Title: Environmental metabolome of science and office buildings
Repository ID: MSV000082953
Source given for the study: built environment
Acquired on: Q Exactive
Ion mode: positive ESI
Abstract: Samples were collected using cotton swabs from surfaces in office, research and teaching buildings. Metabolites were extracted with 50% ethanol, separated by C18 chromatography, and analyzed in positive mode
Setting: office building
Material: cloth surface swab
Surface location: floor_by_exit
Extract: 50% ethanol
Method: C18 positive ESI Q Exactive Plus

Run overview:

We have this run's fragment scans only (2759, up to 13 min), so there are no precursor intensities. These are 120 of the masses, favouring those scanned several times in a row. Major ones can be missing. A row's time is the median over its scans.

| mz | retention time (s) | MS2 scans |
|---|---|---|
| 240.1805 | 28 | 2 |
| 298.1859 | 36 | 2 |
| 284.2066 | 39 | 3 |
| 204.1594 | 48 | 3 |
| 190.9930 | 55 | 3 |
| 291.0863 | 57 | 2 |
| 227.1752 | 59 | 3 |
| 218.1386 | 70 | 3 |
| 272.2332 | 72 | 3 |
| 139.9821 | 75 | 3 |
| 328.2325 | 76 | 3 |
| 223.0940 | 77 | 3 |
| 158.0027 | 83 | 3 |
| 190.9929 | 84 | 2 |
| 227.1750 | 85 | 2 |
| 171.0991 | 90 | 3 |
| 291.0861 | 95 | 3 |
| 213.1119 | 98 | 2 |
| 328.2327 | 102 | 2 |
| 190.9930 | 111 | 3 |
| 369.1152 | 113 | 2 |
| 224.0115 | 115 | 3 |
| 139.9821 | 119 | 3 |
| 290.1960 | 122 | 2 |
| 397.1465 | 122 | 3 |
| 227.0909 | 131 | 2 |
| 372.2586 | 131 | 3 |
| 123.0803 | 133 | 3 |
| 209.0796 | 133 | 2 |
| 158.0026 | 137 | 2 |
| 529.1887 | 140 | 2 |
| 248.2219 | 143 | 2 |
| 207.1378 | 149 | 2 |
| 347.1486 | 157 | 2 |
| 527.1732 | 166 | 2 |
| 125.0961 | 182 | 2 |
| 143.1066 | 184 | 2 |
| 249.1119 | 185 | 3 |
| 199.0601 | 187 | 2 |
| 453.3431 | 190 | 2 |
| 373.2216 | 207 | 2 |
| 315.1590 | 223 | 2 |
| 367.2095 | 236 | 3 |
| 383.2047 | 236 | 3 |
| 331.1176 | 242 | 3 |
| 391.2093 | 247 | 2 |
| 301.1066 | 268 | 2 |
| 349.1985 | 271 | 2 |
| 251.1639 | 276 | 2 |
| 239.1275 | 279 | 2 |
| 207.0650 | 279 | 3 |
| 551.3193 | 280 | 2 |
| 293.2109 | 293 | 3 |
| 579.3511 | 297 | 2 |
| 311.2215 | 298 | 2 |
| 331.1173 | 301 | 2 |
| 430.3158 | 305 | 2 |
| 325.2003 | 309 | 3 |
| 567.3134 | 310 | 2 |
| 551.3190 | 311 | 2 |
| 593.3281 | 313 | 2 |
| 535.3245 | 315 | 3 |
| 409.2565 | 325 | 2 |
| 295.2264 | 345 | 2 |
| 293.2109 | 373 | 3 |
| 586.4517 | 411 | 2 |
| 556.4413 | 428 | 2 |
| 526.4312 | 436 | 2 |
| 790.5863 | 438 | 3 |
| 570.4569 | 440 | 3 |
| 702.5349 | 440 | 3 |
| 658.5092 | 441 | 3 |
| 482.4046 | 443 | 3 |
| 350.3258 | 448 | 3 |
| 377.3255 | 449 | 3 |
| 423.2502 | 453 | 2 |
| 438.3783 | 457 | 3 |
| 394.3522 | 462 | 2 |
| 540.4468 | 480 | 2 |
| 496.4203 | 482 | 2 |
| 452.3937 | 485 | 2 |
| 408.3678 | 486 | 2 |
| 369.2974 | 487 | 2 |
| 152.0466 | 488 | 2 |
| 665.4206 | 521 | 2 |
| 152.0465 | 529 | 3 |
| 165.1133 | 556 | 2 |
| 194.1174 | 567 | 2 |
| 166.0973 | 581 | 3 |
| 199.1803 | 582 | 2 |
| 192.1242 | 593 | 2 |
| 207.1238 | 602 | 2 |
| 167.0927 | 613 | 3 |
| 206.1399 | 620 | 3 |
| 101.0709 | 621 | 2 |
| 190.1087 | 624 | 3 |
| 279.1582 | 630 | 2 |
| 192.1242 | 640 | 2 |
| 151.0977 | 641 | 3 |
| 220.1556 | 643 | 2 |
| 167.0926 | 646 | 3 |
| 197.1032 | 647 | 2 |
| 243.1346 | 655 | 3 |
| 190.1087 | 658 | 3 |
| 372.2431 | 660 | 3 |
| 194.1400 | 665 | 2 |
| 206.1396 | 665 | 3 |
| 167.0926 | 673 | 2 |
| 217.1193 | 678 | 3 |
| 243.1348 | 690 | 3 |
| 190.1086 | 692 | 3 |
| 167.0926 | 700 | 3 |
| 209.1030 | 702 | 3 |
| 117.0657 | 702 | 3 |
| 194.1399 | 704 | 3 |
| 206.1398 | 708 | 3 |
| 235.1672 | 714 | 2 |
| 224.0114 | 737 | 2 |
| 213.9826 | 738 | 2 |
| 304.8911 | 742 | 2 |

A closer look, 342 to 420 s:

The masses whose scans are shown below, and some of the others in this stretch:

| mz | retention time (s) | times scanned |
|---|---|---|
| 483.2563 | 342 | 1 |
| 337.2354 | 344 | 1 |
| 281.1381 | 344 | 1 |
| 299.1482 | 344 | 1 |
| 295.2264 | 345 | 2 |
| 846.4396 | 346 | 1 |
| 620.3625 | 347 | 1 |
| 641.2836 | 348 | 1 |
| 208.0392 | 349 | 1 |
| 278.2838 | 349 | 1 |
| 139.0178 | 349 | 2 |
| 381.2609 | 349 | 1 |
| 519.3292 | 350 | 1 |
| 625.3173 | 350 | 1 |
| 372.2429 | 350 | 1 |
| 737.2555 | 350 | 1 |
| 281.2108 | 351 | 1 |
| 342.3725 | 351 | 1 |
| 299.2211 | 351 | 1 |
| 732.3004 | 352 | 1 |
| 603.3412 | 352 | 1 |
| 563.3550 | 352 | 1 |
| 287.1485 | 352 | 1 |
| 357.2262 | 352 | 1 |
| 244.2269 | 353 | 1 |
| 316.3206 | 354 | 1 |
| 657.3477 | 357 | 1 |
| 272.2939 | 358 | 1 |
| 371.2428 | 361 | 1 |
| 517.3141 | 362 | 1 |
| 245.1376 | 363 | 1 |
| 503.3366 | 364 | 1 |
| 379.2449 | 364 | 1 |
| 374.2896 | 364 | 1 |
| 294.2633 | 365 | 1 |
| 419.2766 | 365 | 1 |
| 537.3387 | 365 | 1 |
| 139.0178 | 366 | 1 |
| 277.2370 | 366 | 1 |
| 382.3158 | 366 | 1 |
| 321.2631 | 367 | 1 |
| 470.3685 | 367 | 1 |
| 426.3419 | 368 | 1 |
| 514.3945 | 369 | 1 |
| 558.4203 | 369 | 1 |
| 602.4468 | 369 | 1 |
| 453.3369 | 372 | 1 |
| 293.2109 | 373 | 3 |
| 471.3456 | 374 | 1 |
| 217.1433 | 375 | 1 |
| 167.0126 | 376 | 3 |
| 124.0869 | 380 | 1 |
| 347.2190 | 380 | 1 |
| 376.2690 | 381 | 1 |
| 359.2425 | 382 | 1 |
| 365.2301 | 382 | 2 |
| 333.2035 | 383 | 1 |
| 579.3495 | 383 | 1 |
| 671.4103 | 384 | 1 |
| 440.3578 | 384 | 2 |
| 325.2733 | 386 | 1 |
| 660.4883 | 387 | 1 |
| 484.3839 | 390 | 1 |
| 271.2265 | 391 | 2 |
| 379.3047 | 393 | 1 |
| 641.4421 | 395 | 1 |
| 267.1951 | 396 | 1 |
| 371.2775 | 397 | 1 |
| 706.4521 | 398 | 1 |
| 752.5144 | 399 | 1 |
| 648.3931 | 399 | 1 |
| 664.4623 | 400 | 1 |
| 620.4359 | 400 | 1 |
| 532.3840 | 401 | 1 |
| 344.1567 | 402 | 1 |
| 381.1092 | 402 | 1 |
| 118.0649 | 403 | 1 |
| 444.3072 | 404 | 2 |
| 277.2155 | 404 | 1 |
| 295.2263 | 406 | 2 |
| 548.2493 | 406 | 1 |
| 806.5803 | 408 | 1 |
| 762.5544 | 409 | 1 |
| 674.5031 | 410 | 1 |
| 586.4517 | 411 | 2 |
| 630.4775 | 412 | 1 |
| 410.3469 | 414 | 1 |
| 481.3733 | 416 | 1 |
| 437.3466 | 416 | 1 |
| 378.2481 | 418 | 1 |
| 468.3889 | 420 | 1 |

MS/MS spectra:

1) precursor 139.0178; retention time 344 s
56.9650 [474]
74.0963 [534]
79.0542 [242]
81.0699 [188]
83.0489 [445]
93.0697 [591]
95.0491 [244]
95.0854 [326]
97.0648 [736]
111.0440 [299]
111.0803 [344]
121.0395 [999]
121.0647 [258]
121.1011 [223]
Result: No confident match or formula.

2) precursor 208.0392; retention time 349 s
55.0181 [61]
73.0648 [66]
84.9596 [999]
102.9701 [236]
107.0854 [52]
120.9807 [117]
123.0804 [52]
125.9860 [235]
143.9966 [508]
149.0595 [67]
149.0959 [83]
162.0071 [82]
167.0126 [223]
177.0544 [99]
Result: Reads as inorganic or metal-containing ion.

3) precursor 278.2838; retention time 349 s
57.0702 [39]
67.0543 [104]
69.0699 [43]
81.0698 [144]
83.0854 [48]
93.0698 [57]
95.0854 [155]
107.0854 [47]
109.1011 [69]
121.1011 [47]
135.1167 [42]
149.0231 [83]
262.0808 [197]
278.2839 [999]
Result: C19H36N+; most likely C19H35N as [M+H]+. No structure assigned.
Annotated peaks: 57.0702 C4H9+ | 67.0543 C5H7+ | 69.0699 C5H9+ | 81.0698 C6H9+ | 83.0854 C6H11+ | 93.0698 C7H9+ | 95.0854 C7H11+ | 107.0854 C8H11+ | 109.1011 C8H13+ | 121.1011 C9H13+ | 135.1167 C10H15+ | 278.2839 C19H36N+ (precursor)
Candidates for C19H35N [M+H]+, with the chance of each: 15% 277D 2,5-Pyrrolidine trans, C=CCCCCCCCC1CCC(CCCCC=C)N1 | 85% something else

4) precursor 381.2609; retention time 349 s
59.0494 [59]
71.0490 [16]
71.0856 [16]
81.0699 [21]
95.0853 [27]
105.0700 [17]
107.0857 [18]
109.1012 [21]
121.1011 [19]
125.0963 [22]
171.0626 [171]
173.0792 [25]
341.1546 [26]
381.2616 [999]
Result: Tentative composition C20H38NaO5+.
Annotated peaks: 59.0494 C3H7O+ | 71.0490 C4H7O+ | 71.0856 C5H11+ | 81.0699 C6H9+ | 95.0853 C7H11+ | 105.0700 C8H9+ | 107.0857 C8H11+ | 109.1012 C8H13+ | 121.1011 C9H13+ | 125.0963 C8H13O+ | 171.0626 C6H12NaO4+ | 173.0792 C6H14NaO4+ | 381.2616 C20H38NaO5+ (precursor)

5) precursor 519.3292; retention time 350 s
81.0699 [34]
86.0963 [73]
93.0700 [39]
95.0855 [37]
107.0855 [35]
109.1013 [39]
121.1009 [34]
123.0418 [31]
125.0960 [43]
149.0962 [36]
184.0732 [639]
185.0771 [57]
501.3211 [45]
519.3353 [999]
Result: Low-mass fragments fit 149.0962 C10H13O+, 125.0960 C8H13O+, 121.1009 C9H13+, 109.1013 C8H13+, 107.0855 C8H11+, 95.0855 C7H11+, 93.0700 C7H9+, 86.0963 C5H12N+, 81.0699 C6H9+.

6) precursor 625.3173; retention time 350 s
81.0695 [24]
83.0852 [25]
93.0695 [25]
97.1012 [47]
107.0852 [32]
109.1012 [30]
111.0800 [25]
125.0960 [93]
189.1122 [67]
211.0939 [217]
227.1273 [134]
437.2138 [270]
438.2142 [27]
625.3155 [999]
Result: Tentative composition C30H50NaO12+.
Annotated peaks: 81.0695 C6H9+ | 83.0852 C6H11+ | 93.0695 C7H9+ | 97.1012 C7H13+ | 107.0852 C8H11+ | 109.1012 C8H13+ | 111.0800 C7H11O+ | 125.0960 C8H13O+ | 189.1122 C9H17O4+ | 211.0939 C9H16NaO4+ | 227.1273 C12H19O4+ | 437.2138 C21H34NaO8+ | 625.3155 C30H50NaO12+ (precursor)

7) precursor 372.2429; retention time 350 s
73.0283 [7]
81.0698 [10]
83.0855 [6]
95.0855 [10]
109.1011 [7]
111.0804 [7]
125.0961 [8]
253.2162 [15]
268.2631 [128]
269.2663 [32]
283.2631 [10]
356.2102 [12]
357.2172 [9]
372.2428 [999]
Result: Low-mass fragments fit 125.0961 C8H13O+, 111.0804 C7H11O+, 109.1011 C8H13+, 95.0855 C7H11+, 83.0855 C6H11+, 81.0698 C6H9+, 73.0283 C3H5O2+.

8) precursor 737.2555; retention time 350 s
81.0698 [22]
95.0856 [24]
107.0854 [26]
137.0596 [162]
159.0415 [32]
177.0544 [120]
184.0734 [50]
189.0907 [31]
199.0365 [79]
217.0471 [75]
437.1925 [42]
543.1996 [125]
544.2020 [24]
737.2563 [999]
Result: Low-mass fragments fit 137.0596 C8H9O2+, 107.0854 C8H11+, 95.0856 C7H11+, 81.0698 C6H9+. Formula candidates: C40H42NaO12+ 0.29.

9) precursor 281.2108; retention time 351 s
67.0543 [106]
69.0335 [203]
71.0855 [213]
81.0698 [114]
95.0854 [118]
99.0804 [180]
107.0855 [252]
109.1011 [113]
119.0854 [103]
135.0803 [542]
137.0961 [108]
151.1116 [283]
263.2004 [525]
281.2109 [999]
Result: The ion is C17H29O3+.
Annotated peaks: 67.0543 C5H7+ | 69.0335 C4H5O+ | 71.0855 C5H11+ | 81.0698 C6H9+ | 95.0854 C7H11+ | 99.0804 C6H11O+ | 107.0855 C8H11+ | 109.1011 C8H13+ | 119.0854 C9H11+ | 135.0803 C9H11O+ | 137.0961 C9H13O+ | 151.1116 C10H15O+ | 263.2004 C17H27O2+ loss of H2O | 281.2109 C17H29O3+ (precursor)

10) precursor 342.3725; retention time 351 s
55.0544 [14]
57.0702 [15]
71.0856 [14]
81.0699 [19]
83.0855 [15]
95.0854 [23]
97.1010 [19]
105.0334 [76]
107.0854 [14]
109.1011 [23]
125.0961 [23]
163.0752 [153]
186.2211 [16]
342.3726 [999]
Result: Tentative composition C22H48NO+.

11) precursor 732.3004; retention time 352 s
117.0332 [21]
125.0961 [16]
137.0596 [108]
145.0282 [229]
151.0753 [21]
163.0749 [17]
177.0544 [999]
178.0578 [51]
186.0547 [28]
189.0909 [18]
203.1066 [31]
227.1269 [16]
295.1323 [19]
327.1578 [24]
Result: Tentatively COc1cc(C=CC(=O)OCC(Cc2ccc(O)c(OC)c2)C(COC(=O)C=Cc2ccc(O)c(OC)c2)Cc2ccc(O)c(OC)c2)ccc1O (C40H42O12, [M+NH4]+).
Annotated peaks: 137.0596 C8H9O2+ | 145.0282 C9H5O2+ | 177.0544 C10H9O3+
Candidates for C40H42O12 [M+NH4]+, with the chance of each: 64% COc1cc(C=CC(=O)OCC(Cc2ccc(O)c(OC)c2)C(COC(=O)C=Cc2ccc(O)c(OC)c2)Cc2ccc(O)c(OC)c2)ccc1O | 7% COc1ccc(C=CC(=O)OCC(Cc2ccc(O)c(OC)c2)C(COC(=O)C=Cc2ccc(O)c(OC)c2)Cc2ccc(O)c(OC)c2)cc1O | 29% something else

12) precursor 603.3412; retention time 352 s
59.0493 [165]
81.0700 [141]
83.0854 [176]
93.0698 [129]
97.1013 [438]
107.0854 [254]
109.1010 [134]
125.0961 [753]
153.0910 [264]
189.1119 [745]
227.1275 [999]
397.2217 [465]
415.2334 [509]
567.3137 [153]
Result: Low-mass fragments fit 153.0910 C9H13O2+, 125.0961 C8H13O+, 109.1010 C8H13+, 107.0854 C8H11+, 97.1013 C7H13+, 93.0698 C7H9+, 83.0854 C6H11+, 81.0700 C6H9+, 59.0493 C3H7O+.

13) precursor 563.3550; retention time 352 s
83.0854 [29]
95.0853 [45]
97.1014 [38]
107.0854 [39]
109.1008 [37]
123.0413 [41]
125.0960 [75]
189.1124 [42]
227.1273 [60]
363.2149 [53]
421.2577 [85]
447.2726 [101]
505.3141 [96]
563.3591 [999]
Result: Low-mass fragments fit 125.0960 C8H13O+, 109.1008 C8H13+, 107.0854 C8H11+, 97.1014 C7H13+, 95.0853 C7H11+, 83.0854 C6H11+. Formula candidates: C30H52NaO8+ 0.15.

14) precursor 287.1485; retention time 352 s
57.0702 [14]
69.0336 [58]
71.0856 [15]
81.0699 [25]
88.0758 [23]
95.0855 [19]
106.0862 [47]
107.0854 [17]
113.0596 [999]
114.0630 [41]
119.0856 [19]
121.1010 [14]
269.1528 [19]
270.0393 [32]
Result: Tentatively C=C(C)C(=O)OCCOCCOCCOC(=O)C(=C)C or a related isomer (C14H22O6, [M+H]+).
Annotated peaks: 69.0336 C4H5O+ | 113.0596 C6H9O2+
Candidates for C14H22O6 [M+H]+, with the chance of each: 39% C=C(C)C(=O)OCCOCCOCCOC(=O)C(=C)C | 61% something else

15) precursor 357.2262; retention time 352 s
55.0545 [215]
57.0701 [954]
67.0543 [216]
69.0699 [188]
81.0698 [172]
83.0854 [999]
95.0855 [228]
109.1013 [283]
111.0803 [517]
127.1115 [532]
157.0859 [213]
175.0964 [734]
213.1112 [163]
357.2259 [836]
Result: Tentative composition C19H33O6+.
Annotated peaks: 55.0545 C4H7+ | 57.0701 C4H9+ | 67.0543 C5H7+ | 69.0699 C5H9+ | 81.0698 C6H9+ | 83.0854 C6H11+ | 95.0855 C7H11+ | 109.1013 C8H13+ | 111.0803 C7H11O+ | 127.1115 C8H15O+ | 157.0859 C8H13O3+ | 175.0964 C8H15O4+ | 213.1112 C11H17O4+ | 357.2259 C19H33O6+ (precursor)

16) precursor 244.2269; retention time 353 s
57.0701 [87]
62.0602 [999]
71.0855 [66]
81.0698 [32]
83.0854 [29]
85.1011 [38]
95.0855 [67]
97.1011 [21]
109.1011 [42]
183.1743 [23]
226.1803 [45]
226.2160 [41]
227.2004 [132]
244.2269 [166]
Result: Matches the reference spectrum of N-lauroylethanolamine. Formula C14H29NO2, ion [M+H]+, structure CCCCCCCCCCCC(=O)NCCO. Shorthand NAE 12:0. Branching and double-bond position are not determined by this spectrum.
Annotated peaks: 57.0701 C4H9+ | 62.0602 C2H8NO+ | 71.0855 C5H11+ | 81.0698 C6H9+ | 95.0855 C7H11+ | 109.1011 C8H13+ | 183.1743 C12H23O+ loss of C2H7NO | 226.2160 C14H28NO+ loss of H2O | 227.2004 C14H27O2+ loss of NH3 | 244.2269 C14H30NO2+ (precursor)

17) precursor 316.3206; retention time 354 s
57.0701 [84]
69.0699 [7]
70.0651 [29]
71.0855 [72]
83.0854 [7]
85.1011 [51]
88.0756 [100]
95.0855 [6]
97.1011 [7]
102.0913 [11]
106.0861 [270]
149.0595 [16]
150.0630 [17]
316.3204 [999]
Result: The ion is C19H42NO2+.
Annotated peaks: 57.0701 C4H9+ | 71.0855 C5H11+ | 85.1011 C6H13+ | 316.3204 C19H42NO2+ (precursor)

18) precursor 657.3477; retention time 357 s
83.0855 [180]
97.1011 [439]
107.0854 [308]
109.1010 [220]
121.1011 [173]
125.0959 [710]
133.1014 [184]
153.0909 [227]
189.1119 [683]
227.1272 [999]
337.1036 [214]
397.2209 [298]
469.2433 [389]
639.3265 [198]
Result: C33H53O13+; most likely C33H52O13 as [M+H]+. No structure assigned. Likely class: Carboxylic acids and derivatives.
Annotated peaks: 83.0855 C6H11+ | 97.1011 C7H13+ | 107.0854 C8H11+ | 109.1010 C8H13+ | 121.1011 C9H13+ | 125.0959 C8H13O+ | 133.1014 C10H13+ | 153.0909 C9H13O2+ | 189.1119 C9H17O4+ | 227.1272 C12H19O4+ | 397.2209 C21H33O7+ | 469.2433 C24H37O9+

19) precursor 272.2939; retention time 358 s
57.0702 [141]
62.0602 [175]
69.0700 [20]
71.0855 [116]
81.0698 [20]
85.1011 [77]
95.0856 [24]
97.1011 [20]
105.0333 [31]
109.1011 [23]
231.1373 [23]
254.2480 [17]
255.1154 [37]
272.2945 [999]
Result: C17H38NO+; most likely C17H37NO as [M+H]+. No structure assigned.
Annotated peaks: 57.0702 C4H9+ | 62.0602 C2H8NO+ | 69.0700 C5H9+ | 71.0855 C5H11+ | 81.0698 C6H9+ | 85.1011 C6H13+ | 95.0856 C7H11+ | 97.1011 C7H13+ | 109.1011 C8H13+ | 272.2945 C17H38NO+ (precursor)

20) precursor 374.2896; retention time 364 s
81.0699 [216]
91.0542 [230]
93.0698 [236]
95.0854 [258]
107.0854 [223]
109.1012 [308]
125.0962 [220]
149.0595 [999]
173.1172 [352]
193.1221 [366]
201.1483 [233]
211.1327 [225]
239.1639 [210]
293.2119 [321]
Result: The ion is C20H40NO5+. Another ion of the same compound would help confirm this.
Annotated peaks: 81.0699 C6H9+ | 91.0542 C7H7+ | 93.0698 C7H9+ | 95.0854 C7H11+ | 107.0854 C8H11+ | 109.1012 C8H13+ | 125.0962 C8H13O+ | 149.0595 C9H9O2+ | 173.1172 C9H17O3+ | 193.1221 C12H17O2+ | 201.1483 C11H21O3+

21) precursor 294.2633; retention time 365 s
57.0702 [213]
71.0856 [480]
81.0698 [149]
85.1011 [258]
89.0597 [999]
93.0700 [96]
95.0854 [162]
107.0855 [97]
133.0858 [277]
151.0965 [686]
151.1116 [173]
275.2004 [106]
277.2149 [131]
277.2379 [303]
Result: C15H36NO4+; most likely C15H32O4 as [M+NH4]+. No structure assigned. Likely class: Organooxygen compounds.
Annotated peaks: 57.0702 C4H9+ | 71.0856 C5H11+ | 81.0698 C6H9+ | 85.1011 C6H13+ | 93.0700 C7H9+ | 95.0854 C7H11+ | 107.0855 C8H11+ | 151.0965 C6H15O4+ | 151.1116 C10H15O+ | 277.2379 C15H33O4+ loss of NH3
Candidates for C15H32O4 [M+NH4]+, with the chance of each: 44% 2-[2-(2-nonoxyethoxy)ethoxy]ethanol, CCCCCCCCCOCCOCCOCCO | 3% 2-[2-[2-(6-methyloctoxy)ethoxy]ethoxy]ethanol, CCC(C)CCCCCOCCOCCOCCO | 53% something else

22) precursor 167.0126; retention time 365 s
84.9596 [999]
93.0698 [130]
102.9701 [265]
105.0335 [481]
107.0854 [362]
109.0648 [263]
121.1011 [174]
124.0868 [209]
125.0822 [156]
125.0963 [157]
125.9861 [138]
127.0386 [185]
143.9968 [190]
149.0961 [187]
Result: Likely calcium adduct ion: CaC5H7N2O2+. A better scan would help confirm this.

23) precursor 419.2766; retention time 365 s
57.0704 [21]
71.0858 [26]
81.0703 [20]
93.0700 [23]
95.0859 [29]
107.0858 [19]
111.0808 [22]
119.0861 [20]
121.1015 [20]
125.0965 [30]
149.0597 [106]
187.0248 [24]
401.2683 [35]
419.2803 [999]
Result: Low-mass fragments fit 121.1015 C9H13+, 111.0808 C7H11O+, 107.0858 C8H11+, 95.0859 C7H11+, 93.0700 C7H9+, 81.0703 C6H9+, 71.0858 C5H11+, 57.0704 C4H9+.

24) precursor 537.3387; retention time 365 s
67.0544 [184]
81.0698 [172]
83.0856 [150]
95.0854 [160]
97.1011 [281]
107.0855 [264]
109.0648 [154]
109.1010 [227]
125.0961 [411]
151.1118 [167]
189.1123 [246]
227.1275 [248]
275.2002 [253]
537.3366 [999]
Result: Low-mass fragments fit 151.1118 C10H15O+, 125.0961 C8H13O+, 109.1010 C8H13+, 109.0648 C7H9O+, 107.0855 C8H11+, 97.1011 C7H13+, 95.0854 C7H11+, 83.0856 C6H11+, 81.0698 C6H9+, 67.0544 C5H7+. Formula candidates: C28H50NaO8+ 0.21.

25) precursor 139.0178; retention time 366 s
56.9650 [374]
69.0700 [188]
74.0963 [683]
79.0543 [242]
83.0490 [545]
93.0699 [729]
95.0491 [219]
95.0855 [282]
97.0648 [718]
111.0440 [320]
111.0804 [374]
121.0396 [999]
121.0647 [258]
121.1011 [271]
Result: Not annotated.

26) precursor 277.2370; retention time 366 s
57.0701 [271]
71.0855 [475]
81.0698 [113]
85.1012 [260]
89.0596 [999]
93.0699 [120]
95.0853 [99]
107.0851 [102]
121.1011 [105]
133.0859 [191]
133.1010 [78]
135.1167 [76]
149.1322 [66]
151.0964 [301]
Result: Appears at about the same time as scan 21, and the two masses fit one molecule, C15H32O4, as [M+NH4]+ there and [M+H]+ here. Tentatively 2-[2-(2-nonoxyethoxy)ethoxy]ethanol, CCCCCCCCCOCCOCCOCCO (C15H32O4, [M+H]+). Likely class: Organooxygen compounds.
Annotated peaks: 57.0701 C4H9+ | 71.0855 C5H11+ | 81.0698 C6H9+ | 85.1012 C6H13+ | 93.0699 C7H9+ | 95.0853 C7H11+ | 107.0851 C8H11+ | 121.1011 C9H13+ | 133.1010 C10H13+ | 135.1167 C10H15+ | 149.1322 C11H17+ | 151.0964 C6H15O4+
Candidates for C15H32O4 [M+H]+, with the chance of each: 56% 2-[2-(2-nonoxyethoxy)ethoxy]ethanol, CCCCCCCCCOCCOCCOCCO | 44% something else

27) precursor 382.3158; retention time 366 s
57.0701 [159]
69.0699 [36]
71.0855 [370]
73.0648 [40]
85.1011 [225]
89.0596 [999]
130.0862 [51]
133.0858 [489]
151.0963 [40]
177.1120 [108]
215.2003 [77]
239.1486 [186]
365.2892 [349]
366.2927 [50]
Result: Tentatively 3,6,9,12,15-Pentaoxatetracosan-1-ol, CCCCCCCCCOCCOCCOCCOCCOCCO or a related isomer (C19H40O6, [M+NH4]+).
Annotated peaks: 57.0701 C4H9+ | 71.0855 C5H11+ | 73.0648 C4H9O+ | 85.1011 C6H13+ | 89.0596 C4H9O2+ | 133.0858 C6H13O3+ | 151.0963 C6H15O4+ | 177.1120 C8H17O4+ | 239.1486 C10H23O6+ | 365.2892 C19H41O6+ loss of NH3
Candidates for C19H40O6 [M+NH4]+, with the chance of each: 37% 3,6,9,12,15-Pentaoxatetracosan-1-ol, CCCCCCCCCOCCOCCOCCOCCOCCO | 7% CCC(C)CCCCCOCCOCCOCCOCCOCCO | 7% CCCCCCC(C)COCCOCCOCCOCCOCCO | 5% CCCC(C)CCCCOCCOCCOCCOCCOCCO | 5% CCCCCC(C)CCOCCOCCOCCOCCOCCO | 39% something else

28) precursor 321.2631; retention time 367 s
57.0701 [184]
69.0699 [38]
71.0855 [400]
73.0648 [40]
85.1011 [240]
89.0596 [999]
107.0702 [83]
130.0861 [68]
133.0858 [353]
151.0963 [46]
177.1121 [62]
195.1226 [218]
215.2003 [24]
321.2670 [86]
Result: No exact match. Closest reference: 3,6,9,12-Tetraoxatetracosan-1-ol, CCCCCCCCCCCCOCCOCCOCCOCCO ([M+H]+ 363.3105), shifted by -42.0470 (-C3H6). 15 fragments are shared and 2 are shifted. Likely C17H36O5, observed as [M+H]+. Most simply C3H6 fewer (shorter chain), position undetermined. The scaffold is a hypothesis.
Annotated peaks: 57.0701 C4H9+ | 69.0699 C5H9+ | 71.0855 C5H11+ | 73.0648 C4H9O+ | 85.1011 C6H13+ | 107.0702 C4H11O3+ | 151.0963 C6H15O4+ | 195.1226 C8H19O5+ | 215.2003 C13H27O2+ | 321.2670 C17H37O5+ (precursor)

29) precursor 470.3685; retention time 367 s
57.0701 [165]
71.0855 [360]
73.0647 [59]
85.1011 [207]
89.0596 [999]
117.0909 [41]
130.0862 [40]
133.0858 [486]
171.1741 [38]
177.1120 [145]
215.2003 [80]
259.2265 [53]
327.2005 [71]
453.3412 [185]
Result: Tentatively CCCCCCCCCOCCOCCOCCOCCOCCOCCOCCO or a related isomer (C23H48O8, [M+NH4]+).
Annotated peaks: 57.0701 C4H9+ | 71.0855 C5H11+ | 73.0647 C4H9O+ | 85.1011 C6H13+ | 89.0596 C4H9O2+ | 117.0909 C6H13O2+ | 133.0858 C6H13O3+ | 177.1120 C8H17O4+ | 215.2003 C13H27O2+ | 327.2005 C14H31O8+ | 453.3412 C23H49O8+ loss of NH3
Candidates for C23H48O8 [M+NH4]+, with the chance of each: 41% CCCCCCCCCOCCOCCOCCOCCOCCOCCOCCO | 3% CCC(C)CCCCCOCCOCCOCCOCCOCCOCCOCCO (in silico) | 3% CC(C)CCCCCCOCCOCCOCCOCCOCCOCCOCCO (in silico) | 53% something else

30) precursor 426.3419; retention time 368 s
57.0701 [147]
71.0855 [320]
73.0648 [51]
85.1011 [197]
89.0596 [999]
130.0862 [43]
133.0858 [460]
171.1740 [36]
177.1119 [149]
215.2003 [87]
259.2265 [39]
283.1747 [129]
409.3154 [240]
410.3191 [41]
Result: Tentatively CCCCCCCCCOCCOCCOCCOCCOCCOCCO or a related isomer (C21H44O7, [M+NH4]+). Likely class: Organooxygen compounds.
Annotated peaks: 57.0701 C4H9+ | 71.0855 C5H11+ | 73.0648 C4H9O+ | 85.1011 C6H13+ | 89.0596 C4H9O2+ | 133.0858 C6H13O3+ | 177.1119 C8H17O4+ | 215.2003 C13H27O2+ | 283.1747 C12H27O7+ | 409.3154 C21H45O7+ loss of NH3
Candidates for C21H44O7 [M+NH4]+, with the chance of each: 37% CCCCCCCCCOCCOCCOCCOCCOCCOCCO | 4% CC(C)CCCCCCOCCOCCOCCOCCOCCOCCO (in silico) | 59% something else

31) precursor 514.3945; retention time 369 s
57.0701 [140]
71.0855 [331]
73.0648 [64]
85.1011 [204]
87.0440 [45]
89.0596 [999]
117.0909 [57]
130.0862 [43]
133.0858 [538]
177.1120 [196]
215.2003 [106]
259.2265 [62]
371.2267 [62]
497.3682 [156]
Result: C25H56NO9+; most likely C25H52O9 as [M+NH4]+. No structure assigned.
Annotated peaks: 57.0701 C4H9+ | 71.0855 C5H11+ | 73.0648 C4H9O+ | 85.1011 C6H13+ | 87.0440 C4H7O2+ | 89.0596 C4H9O2+ | 117.0909 C6H13O2+ | 133.0858 C6H13O3+ | 177.1120 C8H17O4+ | 215.2003 C13H27O2+ | 259.2265 C15H31O3+ | 371.2267 C16H35O9+ | 497.3682 C25H53O9+ loss of NH3
Candidates for C25H52O9 [M+NH4]+, with the chance of each: 46% CCCCCCCCCOCCOCCOCCOCCOCCOCCOCCOCCO | 3% CC(C)CCCCCCOCCOCCOCCOCCOCCOCCOCCOCCO (in silico) | 51% something else

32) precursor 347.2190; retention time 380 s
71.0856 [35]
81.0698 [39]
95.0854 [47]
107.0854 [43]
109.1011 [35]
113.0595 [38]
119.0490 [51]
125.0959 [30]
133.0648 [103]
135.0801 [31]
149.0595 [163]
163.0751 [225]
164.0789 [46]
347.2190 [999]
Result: C19H32NaO4+; most likely C19H32O4 as [M+Na]+. No structure assigned.
Annotated peaks: 71.0856 C5H11+ | 81.0698 C6H9+ | 95.0854 C7H11+ | 107.0854 C8H11+ | 109.1011 C8H13+ | 113.0595 C6H9O2+ | 119.0490 C8H7O+ | 125.0959 C8H13O+ | 133.0648 C9H9O+ | 135.0801 C9H11O+ | 149.0595 C9H9O2+ | 163.0751 C10H11O2+ | 347.2190 C19H32NaO4+ (precursor)

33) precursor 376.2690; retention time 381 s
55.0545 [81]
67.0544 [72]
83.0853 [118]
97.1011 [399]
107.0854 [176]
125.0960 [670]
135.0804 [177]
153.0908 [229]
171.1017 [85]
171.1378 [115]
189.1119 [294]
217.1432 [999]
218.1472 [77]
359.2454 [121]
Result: C19H38NO6+; most likely C19H34O6 as [M+NH4]+. No structure assigned.
Annotated peaks: 55.0545 C4H7+ | 67.0544 C5H7+ | 83.0853 C6H11+ | 97.1011 C7H13+ | 107.0854 C8H11+ | 125.0960 C8H13O+ | 135.0804 C9H11O+ | 153.0908 C9H13O2+ | 171.1017 C9H15O3+ | 171.1378 C10H19O2+ | 189.1119 C9H17O4+ | 217.1432 C11H21O4+
Candidates for C19H34O6 [M+NH4]+, with the chance of each: 17% CCOC(=O)CCCCCCCC(=O)OCCCCCCCC(=O)O (in silico) | 3% CCOC(=O)CCCCCCCOC(=O)CCCCCCCC(=O)O (in silico) | 80% something else

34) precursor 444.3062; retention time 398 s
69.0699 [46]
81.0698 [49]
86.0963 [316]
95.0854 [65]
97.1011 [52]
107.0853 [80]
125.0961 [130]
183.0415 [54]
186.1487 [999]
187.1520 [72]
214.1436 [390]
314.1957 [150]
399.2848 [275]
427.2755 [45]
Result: C22H42N3O6+; most likely C22H38N2O6 as [M+NH4]+. No structure assigned. Likely class: Peptidomimetics.
Annotated peaks: 69.0699 C5H9+ | 81.0698 C6H9+ | 86.0963 C5H12N+ | 95.0854 C7H11+ | 97.1011 C7H13+ | 107.0853 C8H11+ | 125.0961 C8H13O+ | 186.1487 C10H20NO2+ | 214.1436 C11H20NO3+ | 314.1957 C16H28NO5+ | 399.2848 C21H39N2O5+ loss of CH3NO
Candidates for C22H38N2O6 [M+NH4]+, with the chance of each: 34% Angolide, CCC(C)C1N=C(O)C(C(C)C)OC(=O)C(C(C)CC)N=C(O)C(C(C)C)OC1=O | 12% CC(C)C1OC(=O)C(C(C)C)N(C)C(=O)C(C(C)C)OC(=O)C(C(C)C)N(C)C1=O | 54% something else

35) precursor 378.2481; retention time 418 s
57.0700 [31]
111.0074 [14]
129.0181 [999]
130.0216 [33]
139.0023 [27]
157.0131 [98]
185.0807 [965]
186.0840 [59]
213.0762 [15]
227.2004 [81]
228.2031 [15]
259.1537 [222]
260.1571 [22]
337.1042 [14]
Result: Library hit: Tributyl citrate; C18H32O7; [M+NH4]+; CCCCOC(=O)CC(O)(CC(=O)OCCCC)C(=O)OCCCC.
Annotated peaks: 57.0700 C4H9+ (*CCCC) | 111.0074 C5H3O3+ | 129.0181 C5H5O4+ | 157.0131 C6H5O5+ | 185.0807 C9H13O4+ | 259.1537 C13H23O5+

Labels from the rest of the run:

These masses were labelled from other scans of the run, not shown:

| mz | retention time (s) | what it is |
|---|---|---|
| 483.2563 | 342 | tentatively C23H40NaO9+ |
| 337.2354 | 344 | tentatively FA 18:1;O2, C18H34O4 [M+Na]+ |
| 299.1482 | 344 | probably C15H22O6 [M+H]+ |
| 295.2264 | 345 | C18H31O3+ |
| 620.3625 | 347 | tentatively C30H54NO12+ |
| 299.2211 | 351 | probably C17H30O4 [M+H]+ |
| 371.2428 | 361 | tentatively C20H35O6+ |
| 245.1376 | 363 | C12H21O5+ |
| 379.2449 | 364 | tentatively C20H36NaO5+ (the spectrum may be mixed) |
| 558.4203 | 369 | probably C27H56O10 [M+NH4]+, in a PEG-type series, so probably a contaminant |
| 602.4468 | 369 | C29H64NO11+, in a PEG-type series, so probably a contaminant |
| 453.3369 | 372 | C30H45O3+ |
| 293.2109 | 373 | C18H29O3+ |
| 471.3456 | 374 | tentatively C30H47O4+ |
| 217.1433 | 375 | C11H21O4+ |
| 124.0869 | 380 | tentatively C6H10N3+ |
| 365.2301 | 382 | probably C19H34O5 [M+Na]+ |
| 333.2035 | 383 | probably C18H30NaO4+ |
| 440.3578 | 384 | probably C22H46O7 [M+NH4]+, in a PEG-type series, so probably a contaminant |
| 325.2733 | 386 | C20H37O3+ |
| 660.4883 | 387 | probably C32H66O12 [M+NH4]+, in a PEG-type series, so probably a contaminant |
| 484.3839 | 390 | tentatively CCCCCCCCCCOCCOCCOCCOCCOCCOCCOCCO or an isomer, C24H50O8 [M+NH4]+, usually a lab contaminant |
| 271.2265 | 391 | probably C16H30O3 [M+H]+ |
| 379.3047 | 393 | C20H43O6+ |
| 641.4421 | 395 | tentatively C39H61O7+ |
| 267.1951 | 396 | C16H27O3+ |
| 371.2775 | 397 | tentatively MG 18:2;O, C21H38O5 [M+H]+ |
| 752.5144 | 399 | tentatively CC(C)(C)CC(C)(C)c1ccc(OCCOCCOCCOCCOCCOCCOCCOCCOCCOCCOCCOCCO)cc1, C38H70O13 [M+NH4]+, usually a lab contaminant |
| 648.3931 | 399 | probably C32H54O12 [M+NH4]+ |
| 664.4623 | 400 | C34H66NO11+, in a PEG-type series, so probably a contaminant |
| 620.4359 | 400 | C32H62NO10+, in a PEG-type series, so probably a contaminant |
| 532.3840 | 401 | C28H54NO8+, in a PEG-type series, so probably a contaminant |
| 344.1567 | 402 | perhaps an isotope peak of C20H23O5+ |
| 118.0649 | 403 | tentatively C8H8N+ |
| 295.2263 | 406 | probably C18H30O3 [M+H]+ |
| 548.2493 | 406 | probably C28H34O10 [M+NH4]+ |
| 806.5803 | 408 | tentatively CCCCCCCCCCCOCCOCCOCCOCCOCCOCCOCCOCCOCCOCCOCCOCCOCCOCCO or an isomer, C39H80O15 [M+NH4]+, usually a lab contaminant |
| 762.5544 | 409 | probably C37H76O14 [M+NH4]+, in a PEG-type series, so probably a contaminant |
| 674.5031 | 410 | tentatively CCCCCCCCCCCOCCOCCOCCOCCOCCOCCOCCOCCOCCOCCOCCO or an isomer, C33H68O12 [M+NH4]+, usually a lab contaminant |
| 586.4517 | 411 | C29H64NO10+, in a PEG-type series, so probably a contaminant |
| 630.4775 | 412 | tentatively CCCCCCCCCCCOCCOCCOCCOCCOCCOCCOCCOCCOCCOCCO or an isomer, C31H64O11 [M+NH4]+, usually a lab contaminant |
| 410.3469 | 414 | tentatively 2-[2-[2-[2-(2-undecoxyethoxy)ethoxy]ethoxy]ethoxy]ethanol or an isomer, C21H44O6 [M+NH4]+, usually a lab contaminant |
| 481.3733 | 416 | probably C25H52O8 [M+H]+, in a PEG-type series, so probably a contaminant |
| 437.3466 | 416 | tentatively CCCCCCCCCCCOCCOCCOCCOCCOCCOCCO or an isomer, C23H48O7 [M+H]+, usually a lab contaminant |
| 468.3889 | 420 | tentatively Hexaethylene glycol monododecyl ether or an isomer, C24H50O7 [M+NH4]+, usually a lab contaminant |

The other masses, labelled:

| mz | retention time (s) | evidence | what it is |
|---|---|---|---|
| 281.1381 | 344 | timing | probably [M+H-H2O]+ of the molecule that gives 299.1482 (C15H22O6) |
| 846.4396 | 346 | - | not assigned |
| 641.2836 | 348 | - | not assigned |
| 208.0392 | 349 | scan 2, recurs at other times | probably an inorganic or metal-containing ion (perhaps background, or a peak's tail) |
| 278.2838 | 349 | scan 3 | probably C19H35N [M+H]+ |
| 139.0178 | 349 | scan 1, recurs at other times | not assigned (perhaps background, or a peak's tail) |
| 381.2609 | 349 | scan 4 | tentatively C20H38NaO5+ |
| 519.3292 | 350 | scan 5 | not assigned |
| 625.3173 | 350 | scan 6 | tentatively C30H50NaO12+ |
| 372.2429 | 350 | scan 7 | not assigned |
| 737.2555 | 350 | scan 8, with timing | probably [M+Na]+ of the molecule that gives 732.3004 (C40H42O12) |
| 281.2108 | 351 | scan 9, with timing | probably [M+H-H2O]+ of the molecule that gives 299.2211 (C17H30O4) |
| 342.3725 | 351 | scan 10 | tentatively C22H48NO+ |
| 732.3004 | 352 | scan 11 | tentatively COc1cc(C=CC(=O)OCC(Cc2ccc(O)c(OC)c2)C(COC(=O)C=Cc2ccc(O)c(OC)c2)Cc2ccc(O)c(OC)c2)ccc1O, C40H42O12 [M+NH4]+ |
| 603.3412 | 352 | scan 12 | not assigned |
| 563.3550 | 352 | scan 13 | not assigned |
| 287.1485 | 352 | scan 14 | tentatively C=C(C)C(=O)OCCOCCOCCOC(=O)C(=C)C or an isomer, C14H22O6 [M+H]+, usually a lab contaminant |
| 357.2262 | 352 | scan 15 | tentatively C19H33O6+ |
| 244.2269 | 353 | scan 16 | putatively N-lauroylethanolamine or an isomer, C14H29NO2 [M+H]+ |
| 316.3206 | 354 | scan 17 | C19H42NO2+ |
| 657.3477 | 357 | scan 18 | probably C33H52O13 [M+H]+ |
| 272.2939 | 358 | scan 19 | probably C17H37NO [M+H]+ |
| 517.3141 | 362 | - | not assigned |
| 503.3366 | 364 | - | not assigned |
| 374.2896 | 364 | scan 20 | probably C20H40NO5+ |
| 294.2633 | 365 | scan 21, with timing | probably [M+NH4]+ of the molecule that gives 277.2370 (tentatively 2-[2-(2-nonoxyethoxy)ethoxy]ethanol), usually a lab contaminant |
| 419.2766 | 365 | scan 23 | not assigned |
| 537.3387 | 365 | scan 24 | not assigned |
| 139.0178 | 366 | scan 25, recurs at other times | not assigned (perhaps background, or a peak's tail) |
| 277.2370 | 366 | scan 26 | tentatively 2-[2-(2-nonoxyethoxy)ethoxy]ethanol, C15H32O4 [M+H]+, usually a lab contaminant |
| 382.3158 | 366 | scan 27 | tentatively 3,6,9,12,15-Pentaoxatetracosan-1-ol or an isomer, C19H40O6 [M+NH4]+, usually a lab contaminant |
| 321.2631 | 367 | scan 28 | probably C17H36O5 [M+H]+ |
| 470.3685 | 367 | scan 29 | tentatively CCCCCCCCCOCCOCCOCCOCCOCCOCCOCCO or an isomer, C23H48O8 [M+NH4]+, usually a lab contaminant |
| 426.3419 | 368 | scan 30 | tentatively CCCCCCCCCOCCOCCOCCOCCOCCOCCO or an isomer, C21H44O7 [M+NH4]+, usually a lab contaminant |
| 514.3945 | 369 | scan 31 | probably C25H52O9 [M+NH4]+, in a PEG-type series, so probably a contaminant |
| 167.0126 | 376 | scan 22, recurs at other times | probably a calcium adduct ion (perhaps background, or a peak's tail) |
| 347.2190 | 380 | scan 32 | probably C19H32O4 [M+Na]+ |
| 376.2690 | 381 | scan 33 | probably C19H34O6 [M+NH4]+ |
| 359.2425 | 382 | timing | probably [M+H]+ of the molecule that gives 376.2690 (C19H34O6) |
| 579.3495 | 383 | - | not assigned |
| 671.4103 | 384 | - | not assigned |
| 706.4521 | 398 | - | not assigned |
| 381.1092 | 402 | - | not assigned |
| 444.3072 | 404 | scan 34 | probably C22H38N2O6 [M+NH4]+ |
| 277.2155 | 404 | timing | probably [M+H-H2O]+ of the molecule that gives 295.2263 (C18H30O3) |
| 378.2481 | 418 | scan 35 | putatively Tributyl citrate, C18H32O7 [M+NH4]+, usually a lab contaminant |

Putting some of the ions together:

- At 344 s, 2 masses probably come from one molecule, C15H22O6: 299.1482 [M+H]+ and 281.1381 [M+H-H2O]+.
- At 351 s, 2 masses probably come from one molecule, C17H30O4: 299.2211 [M+H]+ and 281.2108 [M+H-H2O]+.
- At 352 s, 2 masses probably come from one molecule, tentatively COc1cc(C=CC(=O)OCC(Cc2ccc(O)c(OC)c2)C(COC(=O)C=Cc2ccc(O)c(OC)c2)Cc2ccc(O)c(OC)c2)ccc1O (C40H42O12): 732.3004 [M+NH4]+ and 737.2555 [M+Na]+.
- At 366 s, 2 masses probably come from one molecule, tentatively 2-[2-(2-nonoxyethoxy)ethoxy]ethanol (C15H32O4), usually a lab contaminant: 277.2370 [M+H]+ and 294.2633 [M+NH4]+.
- At 381 s, 2 masses probably come from one molecule, C19H34O6: 376.2690 [M+NH4]+ and 359.2425 [M+H]+.
- At 406 s, 2 masses probably come from one molecule, C18H30O3: 295.2263 [M+H]+ and 277.2155 [M+H-H2O]+.